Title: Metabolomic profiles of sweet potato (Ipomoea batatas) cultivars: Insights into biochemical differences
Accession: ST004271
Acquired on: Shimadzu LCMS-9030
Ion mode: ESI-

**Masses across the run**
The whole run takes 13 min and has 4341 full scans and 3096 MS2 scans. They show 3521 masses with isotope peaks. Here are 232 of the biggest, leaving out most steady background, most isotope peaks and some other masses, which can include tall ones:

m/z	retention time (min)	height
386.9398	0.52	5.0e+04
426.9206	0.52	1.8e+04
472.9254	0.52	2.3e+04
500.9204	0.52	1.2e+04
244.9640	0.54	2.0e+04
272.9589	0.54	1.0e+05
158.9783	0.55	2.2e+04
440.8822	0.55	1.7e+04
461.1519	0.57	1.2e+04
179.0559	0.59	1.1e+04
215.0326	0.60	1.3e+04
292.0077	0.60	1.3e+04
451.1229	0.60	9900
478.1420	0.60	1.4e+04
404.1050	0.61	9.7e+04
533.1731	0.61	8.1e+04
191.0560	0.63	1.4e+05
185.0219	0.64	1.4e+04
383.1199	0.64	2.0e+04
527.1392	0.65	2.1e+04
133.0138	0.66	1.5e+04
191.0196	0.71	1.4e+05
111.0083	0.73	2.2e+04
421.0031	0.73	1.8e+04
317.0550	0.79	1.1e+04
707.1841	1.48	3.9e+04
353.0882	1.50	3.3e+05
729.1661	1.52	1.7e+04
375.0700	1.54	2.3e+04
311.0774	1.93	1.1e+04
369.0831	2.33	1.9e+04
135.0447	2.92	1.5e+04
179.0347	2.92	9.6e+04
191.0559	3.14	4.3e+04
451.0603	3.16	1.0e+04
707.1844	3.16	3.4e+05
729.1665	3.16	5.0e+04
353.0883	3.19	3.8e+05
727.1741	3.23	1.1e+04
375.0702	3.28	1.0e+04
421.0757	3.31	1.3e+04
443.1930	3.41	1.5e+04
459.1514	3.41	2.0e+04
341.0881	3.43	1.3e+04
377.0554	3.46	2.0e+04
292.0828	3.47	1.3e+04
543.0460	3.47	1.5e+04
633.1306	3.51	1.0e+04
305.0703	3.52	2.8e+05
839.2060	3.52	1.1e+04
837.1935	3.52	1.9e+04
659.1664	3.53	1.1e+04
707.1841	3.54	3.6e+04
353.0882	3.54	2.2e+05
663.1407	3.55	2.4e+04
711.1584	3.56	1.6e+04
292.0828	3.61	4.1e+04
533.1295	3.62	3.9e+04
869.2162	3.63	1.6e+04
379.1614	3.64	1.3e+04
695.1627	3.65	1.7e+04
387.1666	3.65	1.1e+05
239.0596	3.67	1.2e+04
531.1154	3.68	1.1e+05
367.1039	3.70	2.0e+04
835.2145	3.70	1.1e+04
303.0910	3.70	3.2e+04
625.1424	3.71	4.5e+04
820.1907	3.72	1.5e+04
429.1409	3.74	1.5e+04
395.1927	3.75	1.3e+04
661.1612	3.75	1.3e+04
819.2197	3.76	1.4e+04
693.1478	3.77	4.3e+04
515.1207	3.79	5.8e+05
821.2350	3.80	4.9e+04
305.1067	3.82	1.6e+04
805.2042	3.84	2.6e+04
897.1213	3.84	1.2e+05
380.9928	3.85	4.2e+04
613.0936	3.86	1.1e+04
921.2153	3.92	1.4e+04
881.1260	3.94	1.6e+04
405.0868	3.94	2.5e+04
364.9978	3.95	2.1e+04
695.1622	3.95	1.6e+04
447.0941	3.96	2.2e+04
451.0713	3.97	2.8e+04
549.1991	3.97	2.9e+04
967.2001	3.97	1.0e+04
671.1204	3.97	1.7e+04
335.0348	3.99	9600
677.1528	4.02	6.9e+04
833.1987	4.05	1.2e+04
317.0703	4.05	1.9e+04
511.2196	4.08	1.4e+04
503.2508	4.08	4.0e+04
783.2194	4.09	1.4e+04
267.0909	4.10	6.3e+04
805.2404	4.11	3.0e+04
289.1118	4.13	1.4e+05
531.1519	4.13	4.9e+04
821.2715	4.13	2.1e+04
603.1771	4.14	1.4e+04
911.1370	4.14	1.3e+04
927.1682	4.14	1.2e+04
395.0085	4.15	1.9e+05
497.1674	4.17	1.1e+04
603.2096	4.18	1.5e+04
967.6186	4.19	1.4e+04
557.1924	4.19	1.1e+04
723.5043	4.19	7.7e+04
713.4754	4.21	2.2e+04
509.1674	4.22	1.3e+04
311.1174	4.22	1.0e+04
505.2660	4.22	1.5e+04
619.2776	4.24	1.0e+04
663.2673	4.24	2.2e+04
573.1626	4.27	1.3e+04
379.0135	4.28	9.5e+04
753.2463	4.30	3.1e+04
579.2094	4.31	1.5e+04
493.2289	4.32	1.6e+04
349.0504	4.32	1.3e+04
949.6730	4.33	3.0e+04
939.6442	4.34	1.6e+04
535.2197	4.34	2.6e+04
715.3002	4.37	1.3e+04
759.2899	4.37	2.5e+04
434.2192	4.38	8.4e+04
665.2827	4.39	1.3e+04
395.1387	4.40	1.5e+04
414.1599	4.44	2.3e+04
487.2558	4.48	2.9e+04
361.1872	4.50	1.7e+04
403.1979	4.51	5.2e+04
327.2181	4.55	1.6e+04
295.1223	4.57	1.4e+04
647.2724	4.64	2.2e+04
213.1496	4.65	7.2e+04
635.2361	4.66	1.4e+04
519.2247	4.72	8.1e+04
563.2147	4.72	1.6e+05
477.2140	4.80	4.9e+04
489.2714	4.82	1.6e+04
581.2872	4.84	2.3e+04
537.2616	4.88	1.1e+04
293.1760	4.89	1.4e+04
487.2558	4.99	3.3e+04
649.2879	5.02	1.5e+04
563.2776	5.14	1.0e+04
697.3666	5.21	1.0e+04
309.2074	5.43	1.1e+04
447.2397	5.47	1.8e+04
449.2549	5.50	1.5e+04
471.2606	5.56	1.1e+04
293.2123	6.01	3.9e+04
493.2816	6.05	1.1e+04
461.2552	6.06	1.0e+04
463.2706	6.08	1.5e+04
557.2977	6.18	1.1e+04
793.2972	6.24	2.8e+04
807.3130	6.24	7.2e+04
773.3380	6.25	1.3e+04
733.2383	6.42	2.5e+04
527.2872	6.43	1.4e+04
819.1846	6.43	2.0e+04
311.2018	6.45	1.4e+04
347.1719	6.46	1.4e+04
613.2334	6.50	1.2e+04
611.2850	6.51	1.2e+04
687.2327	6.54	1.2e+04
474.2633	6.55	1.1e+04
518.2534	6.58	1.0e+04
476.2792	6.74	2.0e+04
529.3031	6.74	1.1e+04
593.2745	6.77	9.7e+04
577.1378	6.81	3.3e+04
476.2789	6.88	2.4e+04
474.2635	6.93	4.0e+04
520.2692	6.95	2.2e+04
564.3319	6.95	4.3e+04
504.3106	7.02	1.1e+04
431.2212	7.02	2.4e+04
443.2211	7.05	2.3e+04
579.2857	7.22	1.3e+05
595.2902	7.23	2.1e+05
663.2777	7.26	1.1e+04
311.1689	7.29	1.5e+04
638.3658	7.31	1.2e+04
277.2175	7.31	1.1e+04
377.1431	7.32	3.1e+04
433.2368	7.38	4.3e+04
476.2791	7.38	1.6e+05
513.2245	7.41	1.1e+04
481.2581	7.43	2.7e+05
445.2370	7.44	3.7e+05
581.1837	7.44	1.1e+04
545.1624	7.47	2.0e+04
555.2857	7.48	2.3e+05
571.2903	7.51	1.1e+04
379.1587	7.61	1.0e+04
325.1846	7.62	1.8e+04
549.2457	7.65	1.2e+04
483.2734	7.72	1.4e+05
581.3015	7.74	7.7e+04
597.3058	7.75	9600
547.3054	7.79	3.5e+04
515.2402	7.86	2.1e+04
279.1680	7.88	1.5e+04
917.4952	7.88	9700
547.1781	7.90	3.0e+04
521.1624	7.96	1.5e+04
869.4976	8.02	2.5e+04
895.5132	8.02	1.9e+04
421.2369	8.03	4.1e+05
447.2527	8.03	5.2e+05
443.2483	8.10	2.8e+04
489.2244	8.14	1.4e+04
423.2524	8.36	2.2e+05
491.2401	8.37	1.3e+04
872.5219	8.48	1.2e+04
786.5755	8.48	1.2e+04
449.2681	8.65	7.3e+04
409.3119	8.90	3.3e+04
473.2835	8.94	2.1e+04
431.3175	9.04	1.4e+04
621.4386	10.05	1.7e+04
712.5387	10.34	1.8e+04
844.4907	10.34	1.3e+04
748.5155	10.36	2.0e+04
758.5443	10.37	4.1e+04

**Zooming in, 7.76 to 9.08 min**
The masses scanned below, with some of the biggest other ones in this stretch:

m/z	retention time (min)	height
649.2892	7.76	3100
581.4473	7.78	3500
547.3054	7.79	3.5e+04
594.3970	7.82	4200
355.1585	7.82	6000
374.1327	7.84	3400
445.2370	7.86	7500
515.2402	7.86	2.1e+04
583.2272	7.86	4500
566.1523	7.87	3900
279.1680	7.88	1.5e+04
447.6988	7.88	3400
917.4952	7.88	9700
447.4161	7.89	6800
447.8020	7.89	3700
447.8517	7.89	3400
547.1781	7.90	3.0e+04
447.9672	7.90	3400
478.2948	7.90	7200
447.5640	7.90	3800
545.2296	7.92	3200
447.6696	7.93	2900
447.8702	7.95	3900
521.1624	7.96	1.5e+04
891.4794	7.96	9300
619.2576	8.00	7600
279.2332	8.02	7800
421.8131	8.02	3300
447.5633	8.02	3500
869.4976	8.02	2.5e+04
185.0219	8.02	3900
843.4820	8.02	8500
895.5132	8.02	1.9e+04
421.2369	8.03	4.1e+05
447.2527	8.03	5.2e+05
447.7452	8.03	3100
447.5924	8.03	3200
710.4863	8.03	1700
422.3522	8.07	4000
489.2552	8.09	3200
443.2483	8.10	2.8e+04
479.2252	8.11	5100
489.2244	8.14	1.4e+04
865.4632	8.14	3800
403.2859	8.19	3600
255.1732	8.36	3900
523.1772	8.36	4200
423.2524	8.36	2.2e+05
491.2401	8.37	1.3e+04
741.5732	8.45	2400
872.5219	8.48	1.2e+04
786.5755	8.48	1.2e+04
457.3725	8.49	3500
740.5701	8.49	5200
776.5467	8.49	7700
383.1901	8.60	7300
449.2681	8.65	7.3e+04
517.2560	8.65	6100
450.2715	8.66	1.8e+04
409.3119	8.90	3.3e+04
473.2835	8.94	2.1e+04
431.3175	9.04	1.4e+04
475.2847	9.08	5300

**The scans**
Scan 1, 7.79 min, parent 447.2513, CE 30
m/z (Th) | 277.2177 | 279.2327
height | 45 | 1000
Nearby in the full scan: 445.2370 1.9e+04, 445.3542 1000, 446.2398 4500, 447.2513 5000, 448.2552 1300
Fragment formulas: 279.2327 C18H31O2-, 277.2177 C18H29O2-. [M-H]- of C22H41O7P; a weak lead is CCCCCC=CCC=CCCCCCCCC(=O)OCC(O)COP(=O)(O)OC or something close to it. (p = 0.56)

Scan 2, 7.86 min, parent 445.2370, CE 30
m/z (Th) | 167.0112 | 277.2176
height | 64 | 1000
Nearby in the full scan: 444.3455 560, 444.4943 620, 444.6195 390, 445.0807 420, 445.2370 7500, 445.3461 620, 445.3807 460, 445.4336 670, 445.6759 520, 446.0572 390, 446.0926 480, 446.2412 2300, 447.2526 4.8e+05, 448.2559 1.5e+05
Fragments: 277.2176 C18H29O2-, 167.0112 C4H8O5P-. C22H38O7P-; most likely C22H39O7P as [M-H]-. No structure assigned. (p = 0.96). Likely class: Glycerophospholipids.
Chance of each structure for C22H39O7P [M-H]-: CCC=CCC=CCC=CCCCCCCCC(=O)OCC(O)COP(=O)(O)OC (in silico) 0.13; CCC=CCC=CCC=CCCCCCCCC(=O)OC(CO)COP(=O)(O)OC (in silico) 0.04; other 0.83

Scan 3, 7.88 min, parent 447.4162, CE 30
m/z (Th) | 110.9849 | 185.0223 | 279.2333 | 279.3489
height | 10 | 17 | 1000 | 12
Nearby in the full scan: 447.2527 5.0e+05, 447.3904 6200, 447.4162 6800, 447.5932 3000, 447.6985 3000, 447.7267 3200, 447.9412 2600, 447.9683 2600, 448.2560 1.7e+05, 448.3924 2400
Reads as multiply charged ion. Another ion of the same compound would help confirm this. (p = 0.90) The spectrum may be mixed.

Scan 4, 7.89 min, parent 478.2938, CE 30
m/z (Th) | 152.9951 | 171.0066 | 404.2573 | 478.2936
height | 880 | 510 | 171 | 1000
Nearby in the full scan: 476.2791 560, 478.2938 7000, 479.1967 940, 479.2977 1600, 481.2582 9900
Fragments: 404.2573 C20H39NO5P-, 171.0066 C3H8O6P-, 152.9951 C3H6O5P-. Ion formula C23H45NO7P-; adduct and structure open. (p = 0.98)

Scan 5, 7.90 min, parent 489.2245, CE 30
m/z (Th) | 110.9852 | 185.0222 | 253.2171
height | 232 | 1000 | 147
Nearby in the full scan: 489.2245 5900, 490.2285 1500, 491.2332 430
C21H39NaO9P-; most likely C20H39O7P as [M-H+HCOONa]-. No structure assigned. Another ion of the same compound would help confirm this. (p = 0.78)

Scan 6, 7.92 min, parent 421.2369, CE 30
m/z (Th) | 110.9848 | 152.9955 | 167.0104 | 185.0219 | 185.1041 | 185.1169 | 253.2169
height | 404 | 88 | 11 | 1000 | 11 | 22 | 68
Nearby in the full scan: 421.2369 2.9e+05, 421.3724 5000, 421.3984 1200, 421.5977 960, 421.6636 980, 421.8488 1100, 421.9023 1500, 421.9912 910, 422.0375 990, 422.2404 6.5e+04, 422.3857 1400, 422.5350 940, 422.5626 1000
C20H38O7P-; most likely C20H39O7P as [M-H]-. No structure assigned. (p = 0.92). Likely class: Glycerophospholipids.
Chance of each structure for C20H39O7P [M-H]-: CCCCCCC=CCCCCCCCC(=O)OCC(O)COP(=O)(O)OC (in silico) 0.17; other 0.83

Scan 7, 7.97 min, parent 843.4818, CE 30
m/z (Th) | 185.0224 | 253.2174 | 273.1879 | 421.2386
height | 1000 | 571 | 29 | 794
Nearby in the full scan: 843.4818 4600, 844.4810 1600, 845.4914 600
Elutes with scan 6, and together they fit one molecule, C20H39O7P, as [M-H]- there and [2M-H]- here. The ion is then C40H77O14P2-.

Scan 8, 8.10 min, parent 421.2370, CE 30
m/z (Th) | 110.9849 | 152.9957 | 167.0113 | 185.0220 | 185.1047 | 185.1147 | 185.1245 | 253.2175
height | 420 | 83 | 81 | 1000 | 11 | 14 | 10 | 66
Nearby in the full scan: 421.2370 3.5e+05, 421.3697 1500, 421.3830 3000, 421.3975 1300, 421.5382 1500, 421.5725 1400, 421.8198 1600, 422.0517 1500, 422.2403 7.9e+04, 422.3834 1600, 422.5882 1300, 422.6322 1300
Fragment formulas: 185.0220 C4H10O6P-, 110.9849 CH4O4P-. Ion formula C20H38O7P-; adduct and structure open. (p = 0.93) Likely class: Glycerophospholipids.

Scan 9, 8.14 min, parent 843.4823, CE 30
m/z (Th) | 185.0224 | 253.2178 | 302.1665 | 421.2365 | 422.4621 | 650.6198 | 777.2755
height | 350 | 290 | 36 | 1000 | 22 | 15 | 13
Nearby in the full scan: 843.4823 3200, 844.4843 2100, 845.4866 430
This mass peaks at the same time as that of scan 6, and the two masses fit one molecule, C20H39O7P, as [M-H]- there and [2M-H]- here. The ion is then C40H77O14P2-.

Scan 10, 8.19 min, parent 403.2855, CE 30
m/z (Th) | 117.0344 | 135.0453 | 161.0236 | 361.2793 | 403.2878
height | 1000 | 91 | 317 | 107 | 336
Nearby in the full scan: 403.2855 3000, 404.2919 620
Assigned product ions: 161.0236 C9H5O3-, 135.0453 C8H7O2-, 117.0344 C8H5O-. C25H39O4-; most likely C25H40O4 as [M-H]-. No structure assigned. (p = 0.99).
Chance of each structure for C25H40O4 [M-H]-: bis(2-ethylhexyl) 2-phenylpropanedioate, CCCCC(CC)COC(=O)C(C(=O)OCC(CC)CCCC)c1ccccc1 0.12; hexadecyl 3-(3,5-dihydroxyphenyl)prop-2-enoate, CCCCCCCCCCCCCCCCOC(=O)C=Cc1cc(O)cc(O)c1 0.10; other 0.78

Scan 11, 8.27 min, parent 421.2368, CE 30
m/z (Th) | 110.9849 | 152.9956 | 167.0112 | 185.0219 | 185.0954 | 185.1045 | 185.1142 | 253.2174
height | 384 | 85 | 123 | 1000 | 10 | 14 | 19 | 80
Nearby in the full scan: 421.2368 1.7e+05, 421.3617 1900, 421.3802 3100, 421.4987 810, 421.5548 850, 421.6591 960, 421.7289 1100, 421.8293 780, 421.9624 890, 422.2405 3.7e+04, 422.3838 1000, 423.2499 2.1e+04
Peaks explained: 253.2174 C16H29O2-, 185.0219 C4H10O6P-, 167.0112 C4H8O5P-, 152.9956 C3H6O5P-, 110.9849 CH4O4P-. C20H38O7P-; most likely C20H39O7P as [M-H]-. No structure assigned. (p = 0.92).
Chance of each structure for C20H39O7P [M-H]-: CCCCCCC=CCCCCCCCC(=O)OCC(O)COP(=O)(O)OC (in silico) 0.17; other 0.83

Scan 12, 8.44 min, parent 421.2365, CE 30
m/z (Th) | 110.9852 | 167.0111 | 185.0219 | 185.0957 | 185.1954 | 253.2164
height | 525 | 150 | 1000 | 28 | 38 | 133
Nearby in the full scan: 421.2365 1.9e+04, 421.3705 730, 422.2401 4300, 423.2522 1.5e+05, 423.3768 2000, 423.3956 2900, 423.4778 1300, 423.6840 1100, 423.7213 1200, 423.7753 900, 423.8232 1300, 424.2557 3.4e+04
Assigned ions: 185.0219 C4H10O6P-, 110.9852 CH4O4P-. C20H38O7P-; most likely C20H39O7P as [M-H]-. No structure assigned. (p = 0.91). Likely class: Glycerophospholipids.
Chance of each structure for C20H39O7P [M-H]-: CCCCCCC=CCCCCCCCC(=O)OCC(O)COP(=O)(O)OC (in silico) 0.17; other 0.83

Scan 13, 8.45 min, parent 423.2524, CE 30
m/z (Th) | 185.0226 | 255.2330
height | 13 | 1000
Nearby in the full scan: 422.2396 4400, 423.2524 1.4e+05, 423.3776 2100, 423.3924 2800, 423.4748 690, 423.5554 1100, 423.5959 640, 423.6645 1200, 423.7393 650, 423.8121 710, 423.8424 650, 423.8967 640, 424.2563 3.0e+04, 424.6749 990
C20H40O7P-; most likely C20H41O7P as [M-H]-. No structure assigned. (p = 0.97).
Chance of each structure for C20H41O7P [M-H]-: CCCCCCCCCCCCCCCC(=O)OCC(O)COP(=O)(O)OC 0.46; CCCCCCCCCCCCCCCC(=O)OC(CO)COP(=O)(O)OC (in silico) 0.04; other 0.50

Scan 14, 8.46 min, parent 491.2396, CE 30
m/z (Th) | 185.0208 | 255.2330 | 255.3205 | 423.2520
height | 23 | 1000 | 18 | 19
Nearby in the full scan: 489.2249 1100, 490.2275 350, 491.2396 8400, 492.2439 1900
Elutes with scan 13, and the two masses fit one molecule, C20H41O7P, as [M-H]- there and [M-H+HCOONa]- here. That would make the ion C21H41NaO9P-.

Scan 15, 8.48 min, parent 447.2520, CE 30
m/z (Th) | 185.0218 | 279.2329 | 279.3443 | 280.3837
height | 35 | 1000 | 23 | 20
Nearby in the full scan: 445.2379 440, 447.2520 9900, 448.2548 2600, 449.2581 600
[M-H]- of C22H41O7P; a weak lead is CCCCCC=CCC=CCCCCCCCC(=O)OCC(O)COP(=O)(O)OC or something close to it. (p = 0.56)

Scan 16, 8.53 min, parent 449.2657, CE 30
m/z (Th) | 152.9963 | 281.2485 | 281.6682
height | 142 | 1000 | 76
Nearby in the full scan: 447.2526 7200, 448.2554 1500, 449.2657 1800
Assigned product ions: 281.2485 C18H33O2-, 152.9963 C3H6O5P-. C22H42O7P-; most likely C22H43O7P as [M-H]-. No structure assigned. (p = 0.98).
Chance of each structure for C22H43O7P [M-H]-: CCCCCCCCC=CCCCCCCCC(=O)OCC(O)COP(=O)(O)OC 0.47; CCCCCCCCC=CCCCCCCCC(=O)OC(CO)COP(=O)(O)OC 0.17; (2-methoxy-3-phosphonooxypropyl) (Z)-octadec-9-enoate, CCCCCCCCC=CCCCCCCCC(=O)OCC(COP(=O)(O)O)OC 0.04; other 0.32

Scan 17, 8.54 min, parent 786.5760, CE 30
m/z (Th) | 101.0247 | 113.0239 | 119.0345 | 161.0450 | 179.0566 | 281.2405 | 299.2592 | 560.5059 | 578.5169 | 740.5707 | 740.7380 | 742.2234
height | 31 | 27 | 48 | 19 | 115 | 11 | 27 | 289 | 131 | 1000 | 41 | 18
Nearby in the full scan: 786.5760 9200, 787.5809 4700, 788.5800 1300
Fragments: 740.5707 C42H78NO9-, 560.5059 C36H66NO3-. Ion formula C43H80NO11-; adduct and structure open. (p = 1.00) Likely class: Sphingolipids.

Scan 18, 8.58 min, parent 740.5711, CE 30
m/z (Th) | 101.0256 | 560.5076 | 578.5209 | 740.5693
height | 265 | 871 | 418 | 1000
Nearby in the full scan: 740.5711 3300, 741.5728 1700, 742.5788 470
Comes out with scan 17, and the two masses fit one molecule, C42H79NO9, as [M+HCOO]- there and [M-H]- here. So this ion is probably C42H78NO9-.

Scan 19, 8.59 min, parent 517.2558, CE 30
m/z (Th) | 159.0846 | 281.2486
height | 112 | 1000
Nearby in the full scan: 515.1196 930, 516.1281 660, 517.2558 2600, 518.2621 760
Comes out with scan 16, and together they fit one molecule, C22H43O7P, as [M-H]- there and [M-H+HCOONa]- here. That would make the ion C23H43NaO9P-.

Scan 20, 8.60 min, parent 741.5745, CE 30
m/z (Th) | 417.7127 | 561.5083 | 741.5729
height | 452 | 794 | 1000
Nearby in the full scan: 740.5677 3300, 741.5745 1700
Losses from the precursor: C6H12O6 to 561.5083. Probably HexCer 36:2;O3, C42H79NO9, as [M-H]-. The selected precursor is its M+1 isotope peak. (p = 0.72)

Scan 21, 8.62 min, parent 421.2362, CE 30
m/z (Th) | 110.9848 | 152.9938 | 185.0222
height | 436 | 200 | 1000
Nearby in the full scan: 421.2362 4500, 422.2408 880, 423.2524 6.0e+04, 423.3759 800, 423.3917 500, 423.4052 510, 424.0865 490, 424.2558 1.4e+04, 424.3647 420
C20H38O7P-; most likely C20H39O7P as [M-H]-. No structure assigned. This scan alone may not settle the call. (p = 0.78).
Chance of each structure for C20H39O7P [M-H]-: CCCCCCC=CCCCCCCCC(=O)OCC(O)COP(=O)(O)OC (in silico) 0.10; other 0.90

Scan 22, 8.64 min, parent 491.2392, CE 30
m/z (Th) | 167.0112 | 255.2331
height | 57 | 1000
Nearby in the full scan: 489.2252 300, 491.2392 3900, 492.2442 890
Appears at about the same time as scan 13, and together they fit one molecule, C20H41O7P, as [M-H]- there and [M-H+HCOONa]- here. So this ion is probably C21H41NaO9P-.

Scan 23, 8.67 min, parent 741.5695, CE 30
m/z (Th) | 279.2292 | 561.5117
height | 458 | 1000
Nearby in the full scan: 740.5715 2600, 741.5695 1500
A weak lead: HexCer 36:2;O3, C42H79NO9, [M-H]-. The selected precursor is its M+1 isotope peak. (p = 0.56)

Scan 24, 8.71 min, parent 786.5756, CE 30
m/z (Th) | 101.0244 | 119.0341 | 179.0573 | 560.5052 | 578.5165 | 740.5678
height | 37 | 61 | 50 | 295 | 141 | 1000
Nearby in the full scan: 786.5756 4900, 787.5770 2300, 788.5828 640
Fragment formulas: 740.5678 C42H78NO9-, 578.5165 C36H68NO4-, 560.5052 C36H66NO3-, 119.0341 C4H7O4-. Ion formula C43H80NO11-; adduct and structure open. (p = 1.00)

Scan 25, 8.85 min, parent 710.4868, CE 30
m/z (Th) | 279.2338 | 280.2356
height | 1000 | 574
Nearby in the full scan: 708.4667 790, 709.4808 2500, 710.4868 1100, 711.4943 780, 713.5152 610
[M-H]- of C40H71O8P; a weak lead is CCCCCC=CCC=CCCCCCCCC(=O)OCC(COP(=O)(O)OC)OC(=O)CCCCCCCC=CCC=CCCCCC or something close to it. (p = 0.67) Likely class: Glycerophospholipids. The selected precursor is its M+1 isotope peak.

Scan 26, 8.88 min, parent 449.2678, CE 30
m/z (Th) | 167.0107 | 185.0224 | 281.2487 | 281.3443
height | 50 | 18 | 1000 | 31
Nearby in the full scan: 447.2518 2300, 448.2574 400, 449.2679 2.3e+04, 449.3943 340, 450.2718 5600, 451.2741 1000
Peaks explained: 281.2487 C18H33O2-, 167.0107 C4H8O5P-. C22H42O7P-; most likely C22H43O7P as [M-H]-. No structure assigned. (p = 0.99).
Chance of each structure for C22H43O7P [M-H]-: CCCCCCCCC=CCCCCCCCC(=O)OCC(O)COP(=O)(O)OC 0.47; CCCCCCCCC=CCCCCCCCC(=O)OC(CO)COP(=O)(O)OC 0.17; (2-methoxy-3-phosphonooxypropyl) (Z)-octadec-9-enoate, CCCCCCCCC=CCCCCCCCC(=O)OCC(COP(=O)(O)O)OC 0.04; other 0.32

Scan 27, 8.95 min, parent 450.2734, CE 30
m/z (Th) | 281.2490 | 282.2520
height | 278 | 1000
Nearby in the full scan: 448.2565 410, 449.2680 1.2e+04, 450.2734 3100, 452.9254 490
Ion formula C22H42O7P-; adduct and structure open. The selected precursor is its M+1 isotope peak.

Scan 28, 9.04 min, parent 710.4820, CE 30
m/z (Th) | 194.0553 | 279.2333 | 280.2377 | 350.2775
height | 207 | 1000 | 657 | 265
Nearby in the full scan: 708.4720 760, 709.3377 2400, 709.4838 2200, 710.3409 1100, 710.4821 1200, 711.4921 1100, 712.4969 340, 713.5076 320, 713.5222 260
Ion formula C40H70O8P-; adduct and structure open. The selected precursor is its M+1 isotope peak.

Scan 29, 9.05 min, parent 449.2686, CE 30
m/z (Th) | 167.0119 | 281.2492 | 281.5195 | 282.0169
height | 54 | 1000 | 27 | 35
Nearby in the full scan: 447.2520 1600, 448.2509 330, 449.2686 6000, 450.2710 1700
Assigned ions: 281.2492 C18H33O2-, 167.0119 C4H8O5P-. C22H42O7P-; most likely C22H43O7P as [M-H]-. No structure assigned. (p = 0.75).
Chance of each structure for C22H43O7P [M-H]-: (2-methoxy-3-phosphonooxypropyl) (Z)-octadec-9-enoate, CCCCCCCCC=CCCCCCCCC(=O)OCC(COP(=O)(O)O)OC 0.35; CCCCCCCCC=CCCCCCCCC(=O)OC(CO)COP(=O)(O)OC 0.17; CCCCCCCCC=CCCCCCCCC(=O)OCC(O)COP(=O)(O)OC 0.17; other 0.31

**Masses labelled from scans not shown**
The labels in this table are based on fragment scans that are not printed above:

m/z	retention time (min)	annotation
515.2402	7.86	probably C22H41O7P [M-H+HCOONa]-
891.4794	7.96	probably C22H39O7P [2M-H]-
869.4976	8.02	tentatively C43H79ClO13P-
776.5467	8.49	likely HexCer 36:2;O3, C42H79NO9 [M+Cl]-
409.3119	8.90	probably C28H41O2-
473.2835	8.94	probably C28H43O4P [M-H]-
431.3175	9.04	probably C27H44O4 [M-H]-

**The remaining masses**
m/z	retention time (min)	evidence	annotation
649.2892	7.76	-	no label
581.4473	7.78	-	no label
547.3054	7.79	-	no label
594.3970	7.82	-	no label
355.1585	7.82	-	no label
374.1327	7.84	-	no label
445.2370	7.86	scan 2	probably C22H39O7P [M-H]-
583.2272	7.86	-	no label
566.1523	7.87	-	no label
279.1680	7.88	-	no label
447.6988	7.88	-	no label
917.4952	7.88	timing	probably [2M+Na-2H]- of the molecule that gives 515.2402 (C22H41O7P)
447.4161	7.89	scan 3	probably a multiply charged ion
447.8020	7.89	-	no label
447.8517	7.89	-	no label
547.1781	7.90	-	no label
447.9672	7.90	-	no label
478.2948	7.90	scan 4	C23H45NO7P-
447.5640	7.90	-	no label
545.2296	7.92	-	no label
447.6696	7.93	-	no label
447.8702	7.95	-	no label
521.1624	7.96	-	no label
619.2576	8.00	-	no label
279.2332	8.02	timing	probably an in-source fragment of the molecule that gives 447.2527 (tentatively CCCCCC=CCC=CCCCCCCCC(=O)OCC(O)COP(=O)(O)OC or an isomer)
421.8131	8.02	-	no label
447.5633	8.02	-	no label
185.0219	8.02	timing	probably an in-source fragment of the molecule that gives 421.2369 (C20H39O7P)
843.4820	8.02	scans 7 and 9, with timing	probably [2M-H]- of the molecule that gives 421.2369 (C20H39O7P)
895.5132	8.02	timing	probably [2M-H]- of the molecule that gives 447.2527 (tentatively CCCCCC=CCC=CCCCCCCCC(=O)OCC(O)COP(=O)(O)OC or an isomer)
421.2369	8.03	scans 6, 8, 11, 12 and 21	probably C20H39O7P [M-H]-
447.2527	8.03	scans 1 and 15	tentatively CCCCCC=CCC=CCCCCCCCC(=O)OCC(O)COP(=O)(O)OC or an isomer, C22H41O7P [M-H]-
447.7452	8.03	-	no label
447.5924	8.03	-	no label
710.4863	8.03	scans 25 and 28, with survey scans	probably an isotope peak of 709.4827
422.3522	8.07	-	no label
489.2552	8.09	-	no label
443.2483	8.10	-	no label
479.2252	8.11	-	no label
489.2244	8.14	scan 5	probably C20H39O7P [M-H+HCOONa]-
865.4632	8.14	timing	probably [2M+Na-2H]- of the molecule that gives 489.2244 (C20H39O7P)
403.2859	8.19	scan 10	probably C25H40O4 [M-H]-
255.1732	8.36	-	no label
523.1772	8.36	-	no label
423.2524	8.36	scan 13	probably C20H41O7P [M-H]-
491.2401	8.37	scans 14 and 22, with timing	probably [M-H+HCOONa]- of the molecule that gives 423.2524 (C20H41O7P)
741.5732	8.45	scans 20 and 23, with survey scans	probably an isotope peak of 740.5701
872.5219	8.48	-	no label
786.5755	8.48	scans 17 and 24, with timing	probably [M+HCOO]- of the molecule that gives 776.5467 (likely HexCer 36:2;O3)
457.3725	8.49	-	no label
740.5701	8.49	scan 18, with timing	probably [M-H]- of the molecule that gives 776.5467 (likely HexCer 36:2;O3)
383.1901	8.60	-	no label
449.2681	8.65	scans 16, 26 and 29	probably C22H43O7P [M-H]-
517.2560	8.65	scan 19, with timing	probably [M-H+HCOONa]- of the molecule that gives 449.2681 (C22H43O7P)
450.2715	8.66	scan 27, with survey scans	probably an isotope peak of 449.2681
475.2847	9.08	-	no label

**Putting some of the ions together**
- At 7.86 min, 2 masses probably come from one molecule, C22H41O7P: 515.2402 [M-H+HCOONa]- and 917.4952 [2M+Na-2H]-.
- At 8.03 min, 3 masses probably come from one molecule, tentatively CCCCCC=CCC=CCCCCCCCC(=O)OCC(O)COP(=O)(O)OC or an isomer (C22H41O7P): 447.2527 [M-H]-, 895.5132 [2M-H]- and 279.2332 fragment.
- At 8.03 min, 3 masses probably come from one molecule, C20H39O7P: 421.2369 [M-H]-, 843.4820 [2M-H]- and 185.0219 fragment.
- At 8.14 min, 2 masses probably come from one molecule, C20H39O7P: 489.2244 [M-H+HCOONa]- and 865.4632 [2M+Na-2H]-.
- At 8.36 min, 2 masses probably come from one molecule, C20H41O7P: 423.2524 [M-H]- and 491.2401 [M-H+HCOONa]-.
- At 8.49 min, 3 masses probably come from one molecule, likely HexCer 36:2;O3 (C42H79NO9): 776.5467 [M+Cl]-, 740.5701 [M-H]- and 786.5755 [M+HCOO]-.
- At 8.65 min, 2 masses probably come from one molecule, C22H43O7P: 449.2681 [M-H]- and 517.2560 [M-H+HCOONa]-.